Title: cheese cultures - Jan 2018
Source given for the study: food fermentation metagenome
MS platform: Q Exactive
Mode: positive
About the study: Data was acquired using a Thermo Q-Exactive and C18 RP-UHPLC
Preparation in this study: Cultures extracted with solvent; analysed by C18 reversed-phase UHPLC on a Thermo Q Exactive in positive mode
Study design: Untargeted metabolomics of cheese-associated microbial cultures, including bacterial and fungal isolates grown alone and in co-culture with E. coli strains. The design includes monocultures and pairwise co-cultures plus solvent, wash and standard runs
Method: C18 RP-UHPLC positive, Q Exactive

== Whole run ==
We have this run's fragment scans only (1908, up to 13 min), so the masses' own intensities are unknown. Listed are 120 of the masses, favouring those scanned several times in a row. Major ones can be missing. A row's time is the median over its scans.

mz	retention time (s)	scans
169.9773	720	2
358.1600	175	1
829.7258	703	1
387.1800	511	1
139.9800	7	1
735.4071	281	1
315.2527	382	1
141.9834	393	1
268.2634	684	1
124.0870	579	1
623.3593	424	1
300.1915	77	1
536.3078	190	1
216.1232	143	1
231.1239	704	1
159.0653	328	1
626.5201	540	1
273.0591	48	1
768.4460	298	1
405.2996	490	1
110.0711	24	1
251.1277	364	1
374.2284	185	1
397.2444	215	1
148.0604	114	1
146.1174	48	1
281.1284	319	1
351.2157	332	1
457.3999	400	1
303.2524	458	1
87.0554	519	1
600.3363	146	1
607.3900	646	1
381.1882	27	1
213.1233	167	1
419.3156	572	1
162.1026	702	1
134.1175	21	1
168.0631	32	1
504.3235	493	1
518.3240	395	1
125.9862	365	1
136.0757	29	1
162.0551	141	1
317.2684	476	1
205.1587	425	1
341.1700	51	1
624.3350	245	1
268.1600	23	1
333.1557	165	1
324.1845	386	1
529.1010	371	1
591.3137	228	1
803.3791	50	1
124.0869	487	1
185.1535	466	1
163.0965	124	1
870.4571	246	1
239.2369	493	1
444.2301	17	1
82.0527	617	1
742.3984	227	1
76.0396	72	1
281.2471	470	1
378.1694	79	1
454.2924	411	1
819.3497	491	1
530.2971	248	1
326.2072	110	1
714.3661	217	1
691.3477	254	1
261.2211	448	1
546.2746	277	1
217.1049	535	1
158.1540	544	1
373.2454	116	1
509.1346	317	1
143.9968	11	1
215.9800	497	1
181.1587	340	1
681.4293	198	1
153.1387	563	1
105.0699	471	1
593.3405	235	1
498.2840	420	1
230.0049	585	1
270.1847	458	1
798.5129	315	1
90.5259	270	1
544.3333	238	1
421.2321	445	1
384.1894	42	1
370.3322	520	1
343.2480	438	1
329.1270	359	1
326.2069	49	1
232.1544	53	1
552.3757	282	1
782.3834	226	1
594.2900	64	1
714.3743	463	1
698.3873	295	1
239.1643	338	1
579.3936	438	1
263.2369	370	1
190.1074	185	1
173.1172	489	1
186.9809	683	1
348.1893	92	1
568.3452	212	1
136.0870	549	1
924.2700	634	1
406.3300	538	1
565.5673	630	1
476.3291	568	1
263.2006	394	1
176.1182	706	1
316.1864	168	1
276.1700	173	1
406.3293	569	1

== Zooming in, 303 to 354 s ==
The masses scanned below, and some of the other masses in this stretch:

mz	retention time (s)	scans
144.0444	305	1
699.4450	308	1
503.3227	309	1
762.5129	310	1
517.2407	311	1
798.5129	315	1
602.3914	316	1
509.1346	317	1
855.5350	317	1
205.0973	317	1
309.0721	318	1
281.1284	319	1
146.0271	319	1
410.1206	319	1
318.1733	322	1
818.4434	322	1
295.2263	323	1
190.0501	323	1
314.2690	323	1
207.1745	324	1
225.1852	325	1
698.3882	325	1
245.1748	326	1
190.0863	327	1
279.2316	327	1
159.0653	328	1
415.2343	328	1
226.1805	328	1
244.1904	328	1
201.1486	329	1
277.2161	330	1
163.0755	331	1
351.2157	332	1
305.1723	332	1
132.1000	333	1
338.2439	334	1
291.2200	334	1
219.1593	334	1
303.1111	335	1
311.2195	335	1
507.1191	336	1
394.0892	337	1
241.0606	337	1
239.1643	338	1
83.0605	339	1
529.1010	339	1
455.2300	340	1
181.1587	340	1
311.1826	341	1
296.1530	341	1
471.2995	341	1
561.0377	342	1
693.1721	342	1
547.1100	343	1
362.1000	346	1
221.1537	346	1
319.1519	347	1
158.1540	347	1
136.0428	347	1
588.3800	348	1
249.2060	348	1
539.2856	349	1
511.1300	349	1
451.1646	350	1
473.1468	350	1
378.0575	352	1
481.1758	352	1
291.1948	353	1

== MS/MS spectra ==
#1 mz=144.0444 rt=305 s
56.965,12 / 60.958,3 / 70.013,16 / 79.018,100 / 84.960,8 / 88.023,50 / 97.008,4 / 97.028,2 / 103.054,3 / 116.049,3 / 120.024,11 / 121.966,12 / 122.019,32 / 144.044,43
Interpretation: Ion formula probably C9H6NO+.

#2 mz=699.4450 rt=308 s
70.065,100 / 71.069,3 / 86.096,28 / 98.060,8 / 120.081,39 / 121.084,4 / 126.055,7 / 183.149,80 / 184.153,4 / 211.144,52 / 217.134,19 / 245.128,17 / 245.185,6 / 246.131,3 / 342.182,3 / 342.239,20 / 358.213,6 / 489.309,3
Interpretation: Ion formula probably C37H59N6O7+.
Peaks:
358.213 C20H28N3O3+
342.239 C17H32N3O4+
245.185 C12H25N2O3+
245.128 C14H17N2O2+
217.134 C13H17N2O+
211.144 C11H19N2O2+
183.149 C10H19N2O+
126.055 C6H8NO2+
120.081 C8H10N+
98.060 C5H8NO+
86.096 C5H12N+
70.065 C4H8N+

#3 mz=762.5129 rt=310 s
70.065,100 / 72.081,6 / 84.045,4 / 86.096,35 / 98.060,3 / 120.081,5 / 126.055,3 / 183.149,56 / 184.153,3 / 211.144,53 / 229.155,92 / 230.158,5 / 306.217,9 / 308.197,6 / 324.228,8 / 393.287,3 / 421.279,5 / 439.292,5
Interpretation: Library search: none. No formula scored well. By mass alone: 86.096 C5H12N+, 72.081 C4H10N+, 70.065 C4H8N+. Commonly read as 86.096 (leucine or isoleucine immonium), 70.065 (proline immonium), though other structures fit.

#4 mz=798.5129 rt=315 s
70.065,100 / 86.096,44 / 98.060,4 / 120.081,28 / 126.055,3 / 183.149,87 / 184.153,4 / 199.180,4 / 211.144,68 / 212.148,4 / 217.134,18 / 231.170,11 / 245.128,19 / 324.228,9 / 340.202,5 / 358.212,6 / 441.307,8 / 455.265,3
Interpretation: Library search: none. No formula scored well. By mass alone: 120.081 C8H10N+, 86.096 C5H12N+, 70.065 C4H8N+. Commonly read as 120.081 (phenylalanine immonium), 86.096 (leucine or isoleucine immonium), 70.065 (proline immonium), though other structures fit.

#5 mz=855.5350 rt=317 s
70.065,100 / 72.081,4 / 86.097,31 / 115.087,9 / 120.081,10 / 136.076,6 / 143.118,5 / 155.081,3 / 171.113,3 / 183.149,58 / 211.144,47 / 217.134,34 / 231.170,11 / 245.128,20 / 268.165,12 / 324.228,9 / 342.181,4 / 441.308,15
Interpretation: Ion formula probably C44H71N8O9+.
Peaks:
324.228 C17H30N3O3+
268.165 C13H22N3O3+
245.128 C14H17N2O2+
231.170 C11H23N2O3+
217.134 C13H17N2O+
211.144 C11H19N2O2+
183.149 C10H19N2O+
143.118 C7H15N2O+
136.076 C8H10NO+
120.081 C8H10N+
115.087 C5H11N2O+
86.097 C5H12N+
72.081 C4H10N+
70.065 C4H8N+

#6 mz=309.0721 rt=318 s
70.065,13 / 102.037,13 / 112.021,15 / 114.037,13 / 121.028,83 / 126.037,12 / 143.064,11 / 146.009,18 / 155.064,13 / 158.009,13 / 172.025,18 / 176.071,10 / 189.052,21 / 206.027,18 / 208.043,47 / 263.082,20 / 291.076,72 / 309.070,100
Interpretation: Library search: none. No formula scored well. By mass alone: 172.025 C6H6NO5+, 70.065 C4H8N+. Commonly read as 70.065 (proline immonium), though other structures fit.

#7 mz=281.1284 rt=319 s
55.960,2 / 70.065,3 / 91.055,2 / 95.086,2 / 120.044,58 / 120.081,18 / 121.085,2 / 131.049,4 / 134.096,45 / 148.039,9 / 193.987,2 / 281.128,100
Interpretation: [M+H]+ of C17H16N2O2, probably cyclopeptine, CN1C(=O)c2ccccc2NC(=O)C1Cc1ccccc1. Likely class: Benzodiazepines.
Peaks:
281.128 C17H17N2O2+ (precursor)
148.039 C8H6NO2+
134.096 C9H12N+
131.049 C9H7O+
120.081 C8H10N+ phenylalanine immonium
120.044 C7H6NO+
70.065 C4H8N+
Ranked candidates for C17H16N2O2 [M+H]+:
cyclopeptine, CN1C(=O)c2ccccc2NC(=O)C1Cc1ccccc1 0.82
none of these 0.18

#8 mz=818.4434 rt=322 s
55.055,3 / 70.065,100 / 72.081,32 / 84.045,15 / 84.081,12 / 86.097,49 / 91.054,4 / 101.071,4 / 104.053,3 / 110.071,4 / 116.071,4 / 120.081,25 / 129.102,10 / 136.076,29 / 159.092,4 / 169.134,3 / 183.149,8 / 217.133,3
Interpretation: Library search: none. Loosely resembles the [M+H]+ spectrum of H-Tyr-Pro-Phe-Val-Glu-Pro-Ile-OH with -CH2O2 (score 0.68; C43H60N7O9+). No formula scored well. By mass alone: 136.076 C8H10NO+, 129.102 C6H13N2O+, 120.081 C8H10N+, 86.097 C5H12N+, 84.081 C5H10N+, 84.045 C4H6NO+, 72.081 C4H10N+, 70.065 C4H8N+. Commonly read as 136.076 (tyrosine immonium), 120.081 (phenylalanine immonium), 86.097 (leucine or isoleucine immonium), though other structures fit.

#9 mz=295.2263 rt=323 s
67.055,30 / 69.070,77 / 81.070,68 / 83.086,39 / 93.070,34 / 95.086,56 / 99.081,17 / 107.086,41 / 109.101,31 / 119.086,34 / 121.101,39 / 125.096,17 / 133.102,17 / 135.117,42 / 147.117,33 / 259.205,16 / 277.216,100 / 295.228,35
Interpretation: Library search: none. No formula scored well. Precursor loses H2O to 277.216, 2 H2O to 259.205. By mass alone: 147.117 C11H15+, 135.117 C10H15+, 133.102 C10H13+, 125.096 C8H13O+, 121.101 C9H13+, 119.086 C9H11+, 109.101 C8H13+, 107.086 C8H11+, 99.081 C6H11O+, 95.086 C7H11+, 93.070 C7H9+, 83.086 C6H11+, 81.070 C6H9+, 69.070 C5H9+, 67.055 C5H7+.

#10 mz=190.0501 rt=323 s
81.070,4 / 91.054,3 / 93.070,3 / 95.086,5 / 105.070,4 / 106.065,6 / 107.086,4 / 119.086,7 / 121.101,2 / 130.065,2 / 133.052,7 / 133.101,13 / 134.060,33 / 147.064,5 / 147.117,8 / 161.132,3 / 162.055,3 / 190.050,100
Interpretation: Ion formula probably C10H8NO3+.

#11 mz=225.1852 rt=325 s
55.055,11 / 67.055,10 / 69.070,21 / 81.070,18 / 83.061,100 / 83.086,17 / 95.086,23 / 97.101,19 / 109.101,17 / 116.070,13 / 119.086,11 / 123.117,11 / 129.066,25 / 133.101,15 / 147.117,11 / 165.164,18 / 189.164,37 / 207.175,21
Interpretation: Composition C14H25O2+; not identified further.
Peaks:
207.175 C14H23O+ (loss of H2O)
189.164 C14H21+ (loss of 2 H2O)
165.164 C12H21+ (loss of C2H4O2)
147.117 C11H15+
123.117 C9H15+
119.086 C9H11+
109.101 C8H13+
97.101 C7H13+
95.086 C7H11+
83.086 C6H11+
81.070 C6H9+
69.070 C5H9+
67.055 C5H7+
55.055 C4H7+

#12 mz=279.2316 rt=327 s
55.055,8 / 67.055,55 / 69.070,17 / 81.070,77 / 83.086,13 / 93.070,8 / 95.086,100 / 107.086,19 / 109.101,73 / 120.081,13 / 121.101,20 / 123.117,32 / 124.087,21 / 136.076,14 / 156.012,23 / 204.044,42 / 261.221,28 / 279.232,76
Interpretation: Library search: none. Ranked ion formulas (unconfirmed): C18H31O2+ 0.90. Assuming C18H31O2+: fragments: 261.221 C18H29O+, 123.117 C9H15+, 121.101 C9H13+, 109.101 C8H13+, 107.086 C8H11+, 95.086 C7H11+, 93.070 C7H9+, 83.086 C6H11+, 81.070 C6H9+, 69.070 C5H9+, 67.055 C5H7+, 55.055 C4H7+. Precursor loses H2O to 261.221.

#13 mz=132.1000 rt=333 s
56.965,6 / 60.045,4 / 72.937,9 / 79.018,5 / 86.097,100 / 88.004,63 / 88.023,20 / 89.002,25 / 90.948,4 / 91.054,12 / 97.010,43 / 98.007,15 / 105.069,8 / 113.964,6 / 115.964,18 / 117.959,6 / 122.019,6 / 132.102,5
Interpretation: Composition C6H14NO2+; not identified further. Some main peaks are unassigned, so the spectrum may be mixed.

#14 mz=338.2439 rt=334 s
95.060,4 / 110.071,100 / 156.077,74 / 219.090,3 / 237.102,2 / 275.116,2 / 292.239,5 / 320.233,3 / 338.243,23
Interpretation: Tentatively 2-(dodecanoylamino)-3-(1H-imidazol-5-yl)propanoic acid, CCCCCCCCCCCC(=O)NC(Cc1cnc[nH]1)C(=O)O or a related isomer (C18H31N3O3, [M+H]+). Likely class: Carboxylic acids and derivatives.
Peaks:
338.243 C18H32N3O3+ (precursor)
292.239 C17H30N3O+ (loss of CH2O2)
156.077 C6H10N3O2+
110.071 C5H8N3+

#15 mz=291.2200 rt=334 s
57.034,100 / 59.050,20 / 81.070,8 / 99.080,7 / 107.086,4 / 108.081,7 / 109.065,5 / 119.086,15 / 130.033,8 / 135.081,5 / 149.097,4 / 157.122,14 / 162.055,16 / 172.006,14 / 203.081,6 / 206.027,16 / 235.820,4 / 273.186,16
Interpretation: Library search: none. No formula scored well. By mass alone: 99.080 C6H11O+, 81.070 C6H9+, 59.050 C3H7O+, 57.034 C3H5O+.

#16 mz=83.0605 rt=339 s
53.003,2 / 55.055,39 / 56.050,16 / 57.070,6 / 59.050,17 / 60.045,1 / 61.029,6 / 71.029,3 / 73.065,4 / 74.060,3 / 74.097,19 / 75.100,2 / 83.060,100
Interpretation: Likely formula C4H6N2 ([M+H]+, ion C4H7N2+).

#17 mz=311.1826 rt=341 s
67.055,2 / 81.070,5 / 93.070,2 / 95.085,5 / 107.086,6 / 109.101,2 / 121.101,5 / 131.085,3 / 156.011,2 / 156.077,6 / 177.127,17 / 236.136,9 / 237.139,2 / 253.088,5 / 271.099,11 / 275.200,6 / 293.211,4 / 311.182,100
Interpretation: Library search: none. No formula scored well. By mass alone: 156.077 C6H10N3O2+, 131.085 C10H11+, 121.101 C9H13+, 109.101 C8H13+, 107.086 C8H11+, 95.085 C7H11+, 93.070 C7H9+, 81.070 C6H9+, 67.055 C5H7+.

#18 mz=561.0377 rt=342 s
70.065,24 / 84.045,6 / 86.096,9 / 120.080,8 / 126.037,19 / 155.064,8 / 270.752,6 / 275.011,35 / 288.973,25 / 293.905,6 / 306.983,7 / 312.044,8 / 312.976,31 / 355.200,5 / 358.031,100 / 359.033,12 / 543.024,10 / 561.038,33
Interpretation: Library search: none. No formula scored well. By mass alone: 120.080 C8H10N+, 86.096 C5H12N+, 84.045 C4H6NO+, 70.065 C4H8N+. Commonly read as 70.065 (proline immonium), though other structures fit.

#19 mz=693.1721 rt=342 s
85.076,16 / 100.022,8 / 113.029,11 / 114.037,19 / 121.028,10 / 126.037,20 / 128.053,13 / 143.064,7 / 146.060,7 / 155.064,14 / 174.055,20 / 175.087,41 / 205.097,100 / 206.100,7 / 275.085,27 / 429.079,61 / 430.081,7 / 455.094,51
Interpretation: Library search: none. No formula scored well. By mass alone: 85.076 C4H9N2+.

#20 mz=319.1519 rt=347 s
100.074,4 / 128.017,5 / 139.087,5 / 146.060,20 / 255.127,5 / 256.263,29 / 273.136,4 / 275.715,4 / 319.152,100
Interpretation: Ion formula probably C16H24NaO5+. This ion alone may not settle the call.

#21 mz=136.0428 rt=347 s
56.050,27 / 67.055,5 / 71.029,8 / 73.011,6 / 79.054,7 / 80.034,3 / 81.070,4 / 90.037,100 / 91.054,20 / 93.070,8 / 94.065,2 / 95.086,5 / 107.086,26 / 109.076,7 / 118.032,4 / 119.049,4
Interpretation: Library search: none. Ranked ion formulas (unconfirmed): C4H10NO2S+ 0.58. If right, neutral C4H9NO2S, [M+H]+. Assuming C4H10NO2S+: assigned product ions: 90.037 C3H8NS+, 73.011 C3H5S+, 56.050 C3H6N+. Precursor loses CH2O2 to 90.037.

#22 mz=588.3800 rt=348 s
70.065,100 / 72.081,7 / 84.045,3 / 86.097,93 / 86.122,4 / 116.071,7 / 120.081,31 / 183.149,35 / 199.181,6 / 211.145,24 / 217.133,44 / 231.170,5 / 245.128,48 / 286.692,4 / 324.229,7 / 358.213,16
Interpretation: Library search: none. Ranked ion formulas (unconfirmed): C36H50N3O4+ 0.26. By mass alone: 120.081 C8H10N+, 116.071 C5H10NO2+, 86.097 C5H12N+, 72.081 C4H10N+, 70.065 C4H8N+. Commonly read as 120.081 (phenylalanine immonium), 86.097 (leucine or isoleucine immonium), 70.065 (proline immonium), though other structures fit.

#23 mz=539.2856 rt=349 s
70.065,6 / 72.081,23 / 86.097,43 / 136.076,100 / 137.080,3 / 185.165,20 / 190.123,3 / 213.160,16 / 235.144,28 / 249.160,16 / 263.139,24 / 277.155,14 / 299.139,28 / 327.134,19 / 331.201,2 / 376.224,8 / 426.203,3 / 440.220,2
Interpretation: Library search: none. Ranked ion formulas (unconfirmed): C29H39N4O6+ 0.15. By mass alone: 136.076 C8H10NO+, 86.097 C5H12N+, 72.081 C4H10N+, 70.065 C4H8N+. Commonly read as 136.076 (tyrosine immonium), 86.097 (leucine or isoleucine immonium), though other structures fit.

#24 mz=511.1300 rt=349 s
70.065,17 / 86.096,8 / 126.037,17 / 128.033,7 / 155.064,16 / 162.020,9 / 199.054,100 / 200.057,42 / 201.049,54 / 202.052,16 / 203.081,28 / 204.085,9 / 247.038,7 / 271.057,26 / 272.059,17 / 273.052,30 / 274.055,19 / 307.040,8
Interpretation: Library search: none. No formula scored well. By mass alone: 86.096 C5H12N+, 70.065 C4H8N+. Commonly read as 70.065 (proline immonium), though other structures fit.

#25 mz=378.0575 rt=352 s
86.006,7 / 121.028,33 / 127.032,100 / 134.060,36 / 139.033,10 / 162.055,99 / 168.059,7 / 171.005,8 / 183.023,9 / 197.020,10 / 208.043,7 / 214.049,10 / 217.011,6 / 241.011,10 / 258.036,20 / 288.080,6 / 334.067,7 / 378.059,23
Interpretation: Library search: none. Ranked ion formulas (unconfirmed): C16H16N3O4S2+ 0.73; C10H17N3NaO9S+ 0.20. If right, neutral C16H15N3O4S2, [M+H]+. Assuming C16H16N3O4S2+: assigned ions: 334.067 C15H16N3O2S2+, 288.080 C14H14N3O2S+, 258.036 C9H12N3O2S2+, 241.011 C9H9N2O2S2+, 208.043 C10H10NO2S+, 197.020 C8H9N2S2+, 171.005 C6H7N2S2+, 168.059 C7H10N3S+, 162.055 C9H8NO2+, 139.033 C6H7N2S+, 134.060 C8H8NO+, 127.032 C5H7N2S+, 121.028 C7H5O2+, 86.006 C3H4NS+.

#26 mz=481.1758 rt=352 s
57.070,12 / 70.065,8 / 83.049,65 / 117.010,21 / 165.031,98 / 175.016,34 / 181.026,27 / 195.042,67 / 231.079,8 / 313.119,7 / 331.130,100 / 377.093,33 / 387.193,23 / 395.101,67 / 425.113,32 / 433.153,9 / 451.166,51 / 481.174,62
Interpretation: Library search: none. No formula scored well. Precursor loses CH2O to 451.166, C4H8 to 425.113. By mass alone: 83.049 C5H7O+, 70.065 C4H8N+, 57.070 C4H9+.

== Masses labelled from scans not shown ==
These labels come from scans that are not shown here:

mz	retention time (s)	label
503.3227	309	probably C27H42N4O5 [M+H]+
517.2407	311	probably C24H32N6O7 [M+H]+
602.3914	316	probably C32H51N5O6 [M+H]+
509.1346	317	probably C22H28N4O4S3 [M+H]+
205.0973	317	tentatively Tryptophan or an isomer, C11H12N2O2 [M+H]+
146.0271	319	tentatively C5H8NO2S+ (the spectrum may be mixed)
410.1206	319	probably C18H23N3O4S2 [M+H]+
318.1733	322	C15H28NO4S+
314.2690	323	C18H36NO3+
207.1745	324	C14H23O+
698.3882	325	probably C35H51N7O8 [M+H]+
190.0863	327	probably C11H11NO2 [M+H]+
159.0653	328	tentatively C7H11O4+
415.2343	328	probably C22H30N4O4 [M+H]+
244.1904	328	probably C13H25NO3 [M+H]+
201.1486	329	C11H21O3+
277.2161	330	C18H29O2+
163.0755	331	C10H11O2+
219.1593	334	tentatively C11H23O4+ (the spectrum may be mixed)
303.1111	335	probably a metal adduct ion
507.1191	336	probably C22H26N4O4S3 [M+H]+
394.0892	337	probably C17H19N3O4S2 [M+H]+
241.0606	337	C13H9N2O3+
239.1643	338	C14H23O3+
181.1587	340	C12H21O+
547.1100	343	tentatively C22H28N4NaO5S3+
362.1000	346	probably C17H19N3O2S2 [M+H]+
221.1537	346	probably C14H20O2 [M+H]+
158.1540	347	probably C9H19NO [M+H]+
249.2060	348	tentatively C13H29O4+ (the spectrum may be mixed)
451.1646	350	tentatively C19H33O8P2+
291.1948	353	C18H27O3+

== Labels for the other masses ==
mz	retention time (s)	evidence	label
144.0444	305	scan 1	tentatively C9H6NO+
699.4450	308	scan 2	tentatively C37H59N6O7+
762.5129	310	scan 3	unassigned
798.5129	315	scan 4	unassigned
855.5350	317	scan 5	tentatively C44H71N8O9+
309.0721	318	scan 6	unassigned
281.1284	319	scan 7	likely cyclopeptine, C17H16N2O2 [M+H]+
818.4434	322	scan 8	unassigned
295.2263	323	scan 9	unassigned
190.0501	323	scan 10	tentatively C10H8NO3+
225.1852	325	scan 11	C14H25O2+
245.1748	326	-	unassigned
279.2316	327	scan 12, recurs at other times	unassigned (perhaps background, or a peak's tail)
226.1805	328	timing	probably [M+H-H2O]+ of the molecule that gives 244.1904 (C13H25NO3)
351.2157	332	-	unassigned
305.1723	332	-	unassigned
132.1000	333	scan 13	probably C6H14NO2+ (the spectrum may be mixed)
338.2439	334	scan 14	tentatively 2-(dodecanoylamino)-3-(1H-imidazol-5-yl)propanoic acid or an isomer, C18H31N3O3 [M+H]+
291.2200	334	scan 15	unassigned
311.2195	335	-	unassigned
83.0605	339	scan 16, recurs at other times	probably C4H6N2 [M+H]+ (perhaps background, or a peak's tail)
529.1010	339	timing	probably [M+Na]+ of the molecule that gives 507.1191 (C22H26N4O4S3)
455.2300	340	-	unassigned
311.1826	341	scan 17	unassigned
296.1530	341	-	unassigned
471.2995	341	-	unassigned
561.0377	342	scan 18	unassigned
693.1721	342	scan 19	unassigned
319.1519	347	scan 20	tentatively C16H24NaO5+
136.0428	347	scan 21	unassigned
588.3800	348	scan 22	unassigned
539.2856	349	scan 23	unassigned
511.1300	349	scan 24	unassigned
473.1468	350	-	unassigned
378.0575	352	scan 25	unassigned
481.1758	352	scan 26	unassigned

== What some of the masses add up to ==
- At 328 s, 2 masses probably come from one molecule, C13H25NO3: 244.1904 [M+H]+ and 226.1805 [M+H-H2O]+.
- At 336 s, 2 masses probably come from one molecule, C22H26N4O4S3: 507.1191 [M+H]+ and 529.1010 [M+Na]+.